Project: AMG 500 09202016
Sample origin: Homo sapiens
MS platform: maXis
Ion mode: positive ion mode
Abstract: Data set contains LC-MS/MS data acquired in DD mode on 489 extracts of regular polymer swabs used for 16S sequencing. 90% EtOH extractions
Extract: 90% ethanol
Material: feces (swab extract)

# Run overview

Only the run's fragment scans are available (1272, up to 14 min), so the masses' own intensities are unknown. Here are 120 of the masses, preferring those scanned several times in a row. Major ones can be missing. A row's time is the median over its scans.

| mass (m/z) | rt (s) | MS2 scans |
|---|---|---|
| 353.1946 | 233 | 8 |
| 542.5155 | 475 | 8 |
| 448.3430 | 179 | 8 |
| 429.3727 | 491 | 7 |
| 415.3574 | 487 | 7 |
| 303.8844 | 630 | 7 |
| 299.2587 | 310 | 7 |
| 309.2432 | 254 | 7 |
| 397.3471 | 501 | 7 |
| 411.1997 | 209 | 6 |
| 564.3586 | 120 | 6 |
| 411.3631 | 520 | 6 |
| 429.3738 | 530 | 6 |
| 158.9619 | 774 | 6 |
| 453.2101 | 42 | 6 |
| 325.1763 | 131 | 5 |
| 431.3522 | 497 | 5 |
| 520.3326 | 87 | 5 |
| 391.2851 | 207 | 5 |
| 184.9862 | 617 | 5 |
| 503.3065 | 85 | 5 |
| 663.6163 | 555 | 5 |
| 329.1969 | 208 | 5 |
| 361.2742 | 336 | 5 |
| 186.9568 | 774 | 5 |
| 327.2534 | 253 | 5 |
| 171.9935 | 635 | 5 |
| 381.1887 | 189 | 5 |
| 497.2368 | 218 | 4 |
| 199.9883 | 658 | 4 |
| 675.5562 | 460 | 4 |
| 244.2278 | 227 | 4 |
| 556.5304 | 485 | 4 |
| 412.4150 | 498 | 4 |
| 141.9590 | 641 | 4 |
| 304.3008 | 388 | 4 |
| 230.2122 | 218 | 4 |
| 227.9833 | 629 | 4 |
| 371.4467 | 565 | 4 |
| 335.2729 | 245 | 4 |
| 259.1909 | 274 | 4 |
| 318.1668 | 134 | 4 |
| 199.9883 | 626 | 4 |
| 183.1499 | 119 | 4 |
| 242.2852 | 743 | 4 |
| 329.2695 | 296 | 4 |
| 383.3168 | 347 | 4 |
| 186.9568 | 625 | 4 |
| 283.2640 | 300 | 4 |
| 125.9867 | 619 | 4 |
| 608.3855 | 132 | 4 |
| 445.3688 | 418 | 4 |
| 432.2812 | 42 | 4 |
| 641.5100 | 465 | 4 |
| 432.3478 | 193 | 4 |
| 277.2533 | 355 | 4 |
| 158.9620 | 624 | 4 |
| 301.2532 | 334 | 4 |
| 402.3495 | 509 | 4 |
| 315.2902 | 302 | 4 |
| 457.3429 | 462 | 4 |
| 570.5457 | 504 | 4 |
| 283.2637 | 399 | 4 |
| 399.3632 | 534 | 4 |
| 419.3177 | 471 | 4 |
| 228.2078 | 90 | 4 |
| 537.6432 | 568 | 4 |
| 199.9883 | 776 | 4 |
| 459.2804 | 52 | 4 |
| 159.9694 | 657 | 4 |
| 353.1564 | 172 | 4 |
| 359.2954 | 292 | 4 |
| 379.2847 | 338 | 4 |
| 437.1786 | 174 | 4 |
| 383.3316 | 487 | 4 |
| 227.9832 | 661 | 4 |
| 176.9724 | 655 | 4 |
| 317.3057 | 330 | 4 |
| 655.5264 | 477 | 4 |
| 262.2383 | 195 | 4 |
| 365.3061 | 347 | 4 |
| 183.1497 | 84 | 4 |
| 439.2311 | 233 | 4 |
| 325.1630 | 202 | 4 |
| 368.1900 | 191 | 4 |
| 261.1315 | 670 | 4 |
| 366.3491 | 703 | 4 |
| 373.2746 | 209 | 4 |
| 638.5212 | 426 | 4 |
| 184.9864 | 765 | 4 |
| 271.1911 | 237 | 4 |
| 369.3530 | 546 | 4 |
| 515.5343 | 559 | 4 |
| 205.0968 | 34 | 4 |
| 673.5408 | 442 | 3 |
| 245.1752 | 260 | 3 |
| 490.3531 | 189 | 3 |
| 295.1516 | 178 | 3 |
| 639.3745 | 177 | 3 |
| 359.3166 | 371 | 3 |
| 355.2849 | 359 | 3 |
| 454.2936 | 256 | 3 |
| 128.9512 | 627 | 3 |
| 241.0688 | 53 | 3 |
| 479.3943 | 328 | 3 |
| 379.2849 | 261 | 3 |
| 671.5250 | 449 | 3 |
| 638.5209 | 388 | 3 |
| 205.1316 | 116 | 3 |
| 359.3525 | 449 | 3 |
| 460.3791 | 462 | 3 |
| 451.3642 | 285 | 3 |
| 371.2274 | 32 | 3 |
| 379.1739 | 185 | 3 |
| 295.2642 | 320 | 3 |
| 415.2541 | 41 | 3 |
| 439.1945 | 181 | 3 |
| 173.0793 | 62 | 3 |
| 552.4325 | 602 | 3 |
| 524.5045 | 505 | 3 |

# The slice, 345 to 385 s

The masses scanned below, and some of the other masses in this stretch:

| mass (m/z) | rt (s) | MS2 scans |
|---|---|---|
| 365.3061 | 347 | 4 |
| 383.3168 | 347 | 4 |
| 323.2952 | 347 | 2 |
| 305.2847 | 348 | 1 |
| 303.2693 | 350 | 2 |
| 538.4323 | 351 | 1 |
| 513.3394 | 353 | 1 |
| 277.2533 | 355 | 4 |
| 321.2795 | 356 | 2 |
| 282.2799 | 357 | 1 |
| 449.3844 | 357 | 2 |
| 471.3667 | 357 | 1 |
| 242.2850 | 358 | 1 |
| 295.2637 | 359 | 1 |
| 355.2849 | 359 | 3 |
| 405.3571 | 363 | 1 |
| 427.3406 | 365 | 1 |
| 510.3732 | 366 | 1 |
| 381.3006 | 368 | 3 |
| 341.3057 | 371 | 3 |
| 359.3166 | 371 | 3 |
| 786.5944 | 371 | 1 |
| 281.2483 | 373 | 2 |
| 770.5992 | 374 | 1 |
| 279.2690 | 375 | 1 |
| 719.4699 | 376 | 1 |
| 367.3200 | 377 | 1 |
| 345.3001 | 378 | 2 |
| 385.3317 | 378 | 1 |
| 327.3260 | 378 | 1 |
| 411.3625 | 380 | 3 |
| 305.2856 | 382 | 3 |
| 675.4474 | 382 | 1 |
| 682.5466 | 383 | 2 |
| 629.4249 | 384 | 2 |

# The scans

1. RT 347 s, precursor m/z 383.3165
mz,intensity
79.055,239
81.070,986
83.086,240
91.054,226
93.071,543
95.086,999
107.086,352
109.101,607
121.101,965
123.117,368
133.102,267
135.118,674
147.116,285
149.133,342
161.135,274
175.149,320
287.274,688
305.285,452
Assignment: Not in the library, but it fragments like Avocadene 2-acetate (C=CCCCCCCCCCCCC(O)CC(CO)OC(C)=O) offset by +54.0470 = +C4H6. 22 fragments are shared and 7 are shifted. Ion C23H43O4+, neutral C23H42O4. The formula is firmer than the structure.

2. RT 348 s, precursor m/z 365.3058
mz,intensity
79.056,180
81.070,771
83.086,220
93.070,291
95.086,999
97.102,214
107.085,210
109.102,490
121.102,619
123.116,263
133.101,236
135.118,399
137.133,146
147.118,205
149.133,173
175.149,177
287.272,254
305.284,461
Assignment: Ion formula C23H41O3+; adduct and structure open. Confidence 1.00.

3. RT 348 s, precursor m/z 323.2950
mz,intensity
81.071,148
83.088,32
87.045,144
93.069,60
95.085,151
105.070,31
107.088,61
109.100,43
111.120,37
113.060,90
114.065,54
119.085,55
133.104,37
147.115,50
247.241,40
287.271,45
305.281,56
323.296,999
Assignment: Ion formula C21H39O2+; adduct and structure open. A better scan would help confirm this.

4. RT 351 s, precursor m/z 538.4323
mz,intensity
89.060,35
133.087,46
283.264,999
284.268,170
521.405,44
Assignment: Likely CCCCCCCCCCCCCCCC(=O)OCCOCCOCCOCCOCCOCCO or a close isomer (C28H56O8, [M+NH4]+). Confidence 0.72. Likely class: Fatty Acyls.

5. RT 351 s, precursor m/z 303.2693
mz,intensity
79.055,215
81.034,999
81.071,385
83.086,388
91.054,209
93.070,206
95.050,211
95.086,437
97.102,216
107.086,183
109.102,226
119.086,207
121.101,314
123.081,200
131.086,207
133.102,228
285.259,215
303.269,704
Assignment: Ion formula C21H35O+; adduct and structure open. Confidence 1.00.

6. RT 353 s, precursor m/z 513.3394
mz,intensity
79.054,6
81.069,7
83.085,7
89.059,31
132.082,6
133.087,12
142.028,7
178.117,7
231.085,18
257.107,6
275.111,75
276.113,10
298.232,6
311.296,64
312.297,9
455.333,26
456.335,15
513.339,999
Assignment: Tentative composition C26H50NaO8+. A better scan would help confirm this. Confidence 0.70.
Chance of each structure for C26H50O8 [M+Na]+: 0.48 CCCCCCCCCCCCCCCC(=O)OCCOCCOCCOCCOCC(=O)O; 0.52 not listed

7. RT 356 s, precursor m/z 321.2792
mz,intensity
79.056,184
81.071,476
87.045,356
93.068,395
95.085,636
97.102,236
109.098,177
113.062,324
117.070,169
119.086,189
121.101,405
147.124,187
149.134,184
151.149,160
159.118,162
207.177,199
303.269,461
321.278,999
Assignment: Losses from the precursor: H2O to 303.269. Ion formula C21H37O2+; adduct and structure open.

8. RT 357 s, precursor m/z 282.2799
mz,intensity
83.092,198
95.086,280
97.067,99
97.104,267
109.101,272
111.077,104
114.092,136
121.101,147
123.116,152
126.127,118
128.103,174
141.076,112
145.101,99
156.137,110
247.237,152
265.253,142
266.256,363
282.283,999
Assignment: Losses from the precursor: NH3 to 265.253. Small ions: 109.101 C8H13+, 95.086 C7H11+.

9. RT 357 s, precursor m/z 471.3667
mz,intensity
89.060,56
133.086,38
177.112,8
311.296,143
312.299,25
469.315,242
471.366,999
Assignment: Ion formula C25H52NaO6+; adduct and structure open. Another ion of the same compound would help confirm this.

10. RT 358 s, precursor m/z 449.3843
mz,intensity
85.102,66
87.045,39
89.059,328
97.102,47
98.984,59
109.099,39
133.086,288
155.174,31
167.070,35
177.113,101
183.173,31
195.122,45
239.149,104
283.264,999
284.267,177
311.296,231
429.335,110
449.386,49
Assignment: Ion formula C25H53O6+; adduct and structure open. A better scan would help confirm this. Much of the strong signal is not assigned to this ion.

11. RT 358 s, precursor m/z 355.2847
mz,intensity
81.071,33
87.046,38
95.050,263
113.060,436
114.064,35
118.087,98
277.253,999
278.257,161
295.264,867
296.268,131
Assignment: Ion C21H39O4+, likely [M+H]+ of C21H38O4; structure open. Confidence 0.97.
Chance of each structure for C21H38O4 [M+H]+: 0.38 Persenone B, CCCCCCCCCCCCCC=CC(=O)CC(O)COC(C)=O; 0.03 C=CCCCCCCCC(O)C1CC(OC(C)=O)C(CCCCC)O1; 0.59 not listed

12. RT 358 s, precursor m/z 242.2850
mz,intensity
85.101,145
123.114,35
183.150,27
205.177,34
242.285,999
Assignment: Ion formula C16H36N+; adduct and structure open. Confidence 1.00. Likely class: Organonitrogen compounds.

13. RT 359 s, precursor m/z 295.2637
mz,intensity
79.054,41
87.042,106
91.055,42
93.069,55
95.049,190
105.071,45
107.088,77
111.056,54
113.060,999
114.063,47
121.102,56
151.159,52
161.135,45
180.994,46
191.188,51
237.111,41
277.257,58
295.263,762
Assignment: Ion formula C19H35O2+; adduct and structure open. A better scan would help confirm this. Confidence 0.98.

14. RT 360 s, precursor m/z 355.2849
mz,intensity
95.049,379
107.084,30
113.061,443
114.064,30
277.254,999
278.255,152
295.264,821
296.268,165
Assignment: Ion C21H39O4+, likely [M+H]+ of C21H38O4; structure open. Confidence 0.97.
Chance of each structure for C21H38O4 [M+H]+: 0.38 Persenone B, CCCCCCCCCCCCCC=CC(=O)CC(O)COC(C)=O; 0.03 C=CCCCCCCCC(O)C1CC(OC(C)=O)C(CCCCC)O1; 0.59 not listed

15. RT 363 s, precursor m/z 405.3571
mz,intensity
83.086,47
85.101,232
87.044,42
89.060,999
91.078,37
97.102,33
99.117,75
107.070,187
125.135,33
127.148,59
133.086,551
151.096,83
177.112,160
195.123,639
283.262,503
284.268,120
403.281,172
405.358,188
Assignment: [M+H]+ of C23H48O5; a weak lead is 2-[2-[2-(2-pentadecoxyethoxy)ethoxy]ethoxy]ethanol, CCCCCCCCCCCCCCCOCCOCCOCCOCCO or something close to it. Confidence 0.66. Likely class: Organooxygen compounds.

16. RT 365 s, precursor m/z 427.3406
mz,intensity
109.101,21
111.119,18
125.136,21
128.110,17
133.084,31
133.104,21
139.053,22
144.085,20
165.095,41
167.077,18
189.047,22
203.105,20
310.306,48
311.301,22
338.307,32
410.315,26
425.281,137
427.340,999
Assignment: Appears at about the same time as scan 15, and the two masses fit one molecule, C23H48O5, as [M+H]+ there and [M+Na]+ here. So this ion is probably C23H48NaO5+.

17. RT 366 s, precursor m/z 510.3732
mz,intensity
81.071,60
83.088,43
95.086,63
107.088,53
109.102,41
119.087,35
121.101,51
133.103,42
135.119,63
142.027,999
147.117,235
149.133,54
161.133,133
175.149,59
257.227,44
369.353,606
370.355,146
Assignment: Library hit: CC(C)CCCC(C)C1CCC2C3CC=C4CC(OP(=O)(O)OCCN)CCC4(C)C3CCC12C; C29H52NO4P; [M+H]+.

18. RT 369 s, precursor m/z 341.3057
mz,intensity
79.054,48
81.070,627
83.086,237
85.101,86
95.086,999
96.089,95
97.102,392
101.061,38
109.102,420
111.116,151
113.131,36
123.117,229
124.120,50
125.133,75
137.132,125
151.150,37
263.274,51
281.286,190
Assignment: Ion formula C21H41O3+; adduct and structure open. Confidence 0.99.

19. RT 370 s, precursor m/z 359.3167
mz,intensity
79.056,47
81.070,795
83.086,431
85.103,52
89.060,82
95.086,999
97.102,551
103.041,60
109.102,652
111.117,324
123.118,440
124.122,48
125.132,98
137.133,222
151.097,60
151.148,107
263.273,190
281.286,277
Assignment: Level 3: related to the [M+H]+ ion of 2,4-dihydroxyheptadecyl acetate, CCCCCCCCCCCCCC(O)CC(O)COC(C)=O, with +C2H4 (+28.0313 Da). 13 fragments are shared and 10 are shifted. So [M+H]+ of C21H42O4. Reads as C2H4 more (chain two carbons longer, or two methyls). The scaffold is a hypothesis.

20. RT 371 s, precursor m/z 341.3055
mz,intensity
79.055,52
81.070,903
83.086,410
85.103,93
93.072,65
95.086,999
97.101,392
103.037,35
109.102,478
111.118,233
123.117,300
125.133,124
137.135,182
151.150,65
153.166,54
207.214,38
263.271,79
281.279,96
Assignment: Comes out with scan 19, and together they fit one molecule, C21H42O4, as [M+H]+ there and [M+H-H2O]+ here. The ion is then C21H41O3+.

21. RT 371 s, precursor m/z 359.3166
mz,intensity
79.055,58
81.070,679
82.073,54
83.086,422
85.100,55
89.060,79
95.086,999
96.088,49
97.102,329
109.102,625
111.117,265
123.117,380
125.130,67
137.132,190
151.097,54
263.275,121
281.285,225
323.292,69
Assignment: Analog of 2,4-dihydroxyheptadecyl acetate (CCCCCCCCCCCCCC(O)CC(O)COC(C)=O); mass difference +28.0313, +C2H4. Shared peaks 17, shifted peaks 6. Formula C21H42O4, [M+H]+. Most simply C2H4 more (chain two carbons longer, or two methyls), position undetermined. Treat the relationship as a lead only.

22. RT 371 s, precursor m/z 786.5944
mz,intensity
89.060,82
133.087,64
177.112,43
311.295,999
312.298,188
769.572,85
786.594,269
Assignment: [M+NH4]+ of C40H80O13; a weak lead is CCCCCCCCCCCCCCCCCC(=O)OCCOCCOCCOCCOCCOCCOCCOCCOCCOCCOCCO or something close to it. Confidence 0.55. Likely class: Fatty Acyls.

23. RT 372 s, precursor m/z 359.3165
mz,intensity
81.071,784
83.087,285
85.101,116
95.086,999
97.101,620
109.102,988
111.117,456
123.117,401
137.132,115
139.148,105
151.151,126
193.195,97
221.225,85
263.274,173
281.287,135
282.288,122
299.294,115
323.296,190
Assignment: Ion C21H43O4+, likely [M+H]+ of C21H42O4; structure open. Confidence 0.98. Likely class: Fatty Acyls.
Chance of each structure for C21H42O4 [M+H]+: 0.15 CCCCCCCCCCCCCCCC(O)CC(O)COC(C)=O (in silico); 0.85 not listed

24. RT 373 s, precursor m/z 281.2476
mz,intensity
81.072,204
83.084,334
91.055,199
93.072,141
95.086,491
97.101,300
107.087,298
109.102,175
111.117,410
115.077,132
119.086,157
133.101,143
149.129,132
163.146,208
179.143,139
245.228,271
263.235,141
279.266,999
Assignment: Losses from the precursor: 2 H2O to 245.228. Ion formula C18H33O2+; adduct and structure open.

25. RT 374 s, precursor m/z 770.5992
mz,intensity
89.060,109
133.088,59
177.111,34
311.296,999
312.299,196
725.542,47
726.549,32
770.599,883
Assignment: [M+NH4]+ of C40H80O12; a weak lead is CCCCCCCCCCCCCCCCCC(=O)OCCOCCOCCOCCOCCOCCOCCOCCOCCOCCOCC or something close to it. Confidence 0.58.

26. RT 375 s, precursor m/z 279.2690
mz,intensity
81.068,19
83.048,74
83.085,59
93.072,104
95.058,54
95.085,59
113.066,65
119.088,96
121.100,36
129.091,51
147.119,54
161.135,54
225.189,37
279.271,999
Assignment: Tentative composition C19H35O+. Another ion of the same compound would help confirm this.

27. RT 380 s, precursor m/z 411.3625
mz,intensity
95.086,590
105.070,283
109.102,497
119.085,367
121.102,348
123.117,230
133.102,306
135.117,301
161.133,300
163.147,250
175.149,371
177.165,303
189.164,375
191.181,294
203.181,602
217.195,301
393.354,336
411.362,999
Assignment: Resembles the [M+H-H2O]+ spectrum of Beta-Boswellic acid (CC1CCC2(C)CCC3(C)C(=CCC4C5(C)CCC(O)C(C)(C(=O)O)C5CCC43C)C2C1C, m/z 439.3571); the precursor differs by -CO. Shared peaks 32, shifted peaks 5. Ion formula C29H47O+. The scaffold is a hypothesis.

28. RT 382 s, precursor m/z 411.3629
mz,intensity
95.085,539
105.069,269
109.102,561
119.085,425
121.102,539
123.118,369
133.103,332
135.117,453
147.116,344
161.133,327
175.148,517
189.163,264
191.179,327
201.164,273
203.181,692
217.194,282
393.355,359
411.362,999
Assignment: Ion formula C29H47O+; adduct and structure open. Confidence 1.00. Likely class: Prenol lipids.

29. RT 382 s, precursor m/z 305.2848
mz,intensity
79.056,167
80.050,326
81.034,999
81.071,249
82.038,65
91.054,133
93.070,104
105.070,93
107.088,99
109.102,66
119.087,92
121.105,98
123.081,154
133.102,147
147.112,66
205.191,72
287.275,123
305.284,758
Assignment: Ion formula C21H37O+; adduct and structure open. Confidence 0.97.
Chance of each structure for C21H36O [M+H]+: 0.07 CCCCCCCCCCCC=CCCCCc1ccco1 (in silico); 0.05 14-methylicos-4-en-1-yn-3-one, C#CC(=O)C=CCCCCCCCCC(C)CCCCCC; 0.04 9S,10R-Epoxy-1,3Z,6Z-heneicosatriene, C=CC=CCC=CCC1OC1CCCCCCCCCCC; 0.84 not listed

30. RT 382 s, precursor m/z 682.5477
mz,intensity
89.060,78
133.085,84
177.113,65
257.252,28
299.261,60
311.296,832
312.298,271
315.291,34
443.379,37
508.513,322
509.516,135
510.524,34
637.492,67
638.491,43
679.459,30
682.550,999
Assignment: Ion formula C36H76NO10+; adduct and structure open. Confidence 0.98. Likely class: Fatty Acyls.

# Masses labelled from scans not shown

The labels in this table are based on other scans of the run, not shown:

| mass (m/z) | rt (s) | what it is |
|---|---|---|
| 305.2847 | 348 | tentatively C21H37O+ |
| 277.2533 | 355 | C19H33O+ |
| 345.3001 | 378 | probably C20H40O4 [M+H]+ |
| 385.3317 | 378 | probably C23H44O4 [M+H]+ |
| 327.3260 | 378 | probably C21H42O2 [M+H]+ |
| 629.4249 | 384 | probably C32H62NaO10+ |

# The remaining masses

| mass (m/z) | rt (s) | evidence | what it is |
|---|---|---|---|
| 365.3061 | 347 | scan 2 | C23H41O3+ |
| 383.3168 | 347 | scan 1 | C23H43O4+, in a PEG-type series, so probably a contaminant |
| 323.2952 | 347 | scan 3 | probably C21H39O2+ |
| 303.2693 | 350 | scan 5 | C21H35O+ |
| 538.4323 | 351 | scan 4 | likely CCCCCCCCCCCCCCCC(=O)OCCOCCOCCOCCOCCOCCO or an isomer, C28H56O8 [M+NH4]+, usually a lab contaminant |
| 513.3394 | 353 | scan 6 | tentatively C26H50NaO8+ |
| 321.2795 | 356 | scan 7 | probably C21H37O2+ |
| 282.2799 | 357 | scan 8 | no label |
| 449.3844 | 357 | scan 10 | probably C25H53O6+ (the spectrum may be mixed) |
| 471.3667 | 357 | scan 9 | probably C25H52NaO6+, in a PEG-type series, so probably a contaminant |
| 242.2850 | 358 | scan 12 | C16H36N+ |
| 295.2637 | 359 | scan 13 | probably C19H35O2+, in a PEG-type series, so probably a contaminant |
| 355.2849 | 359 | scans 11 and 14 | probably C21H38O4 [M+H]+ |
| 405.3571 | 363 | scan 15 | tentatively 2-[2-[2-(2-pentadecoxyethoxy)ethoxy]ethoxy]ethanol or an isomer, C23H48O5 [M+H]+, usually a lab contaminant |
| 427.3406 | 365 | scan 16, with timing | probably [M+Na]+ of the molecule that gives 405.3571 (C23H48O5), usually a lab contaminant |
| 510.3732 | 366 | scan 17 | putatively CC(C)CCCC(C)C1CCC2C3CC=C4CC(OP(=O)(O)OCCN)CCC4(C)C3CCC12C, C29H52NO4P [M+H]+ |
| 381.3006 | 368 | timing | probably [M+Na]+ of the molecule that gives 359.3166 (C21H42O4) |
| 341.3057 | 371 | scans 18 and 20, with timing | probably [M+H-H2O]+ of the molecule that gives 359.3166 (C21H42O4) |
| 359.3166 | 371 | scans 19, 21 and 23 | probably C21H42O4 [M+H]+ |
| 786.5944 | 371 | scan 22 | tentatively CCCCCCCCCCCCCCCCCC(=O)OCCOCCOCCOCCOCCOCCOCCOCCOCCOCCOCCO or an isomer, C40H80O13 [M+NH4]+, usually a lab contaminant |
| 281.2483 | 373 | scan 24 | probably C18H33O2+ |
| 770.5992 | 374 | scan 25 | tentatively CCCCCCCCCCCCCCCCCC(=O)OCCOCCOCCOCCOCCOCCOCCOCCOCCOCCOCC or an isomer, C40H80O12 [M+NH4]+, usually a lab contaminant |
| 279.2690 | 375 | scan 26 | tentatively C19H35O+ |
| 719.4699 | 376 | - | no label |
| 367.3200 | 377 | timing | probably [M+H-H2O]+ of the molecule that gives 385.3317 (C23H44O4) |
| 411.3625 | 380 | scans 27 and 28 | C29H47O+ |
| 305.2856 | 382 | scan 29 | C21H37O+ |
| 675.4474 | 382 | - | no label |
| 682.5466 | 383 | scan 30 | C36H76NO10+, in a PEG-type series, so probably a contaminant |

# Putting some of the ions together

- At 363 s, 2 masses probably come from one molecule, tentatively 2-[2-[2-(2-pentadecoxyethoxy)ethoxy]ethoxy]ethanol or an isomer (C23H48O5), usually a lab contaminant: 405.3571 [M+H]+ and 427.3406 [M+Na]+.
- At 371 s, 3 masses probably come from one molecule, C21H42O4: 359.3166 [M+H]+, 381.3006 [M+Na]+ and 341.3057 [M+H-H2O]+.
- At 378 s, 2 masses probably come from one molecule, C23H44O4: 385.3317 [M+H]+ and 367.3200 [M+H-H2O]+.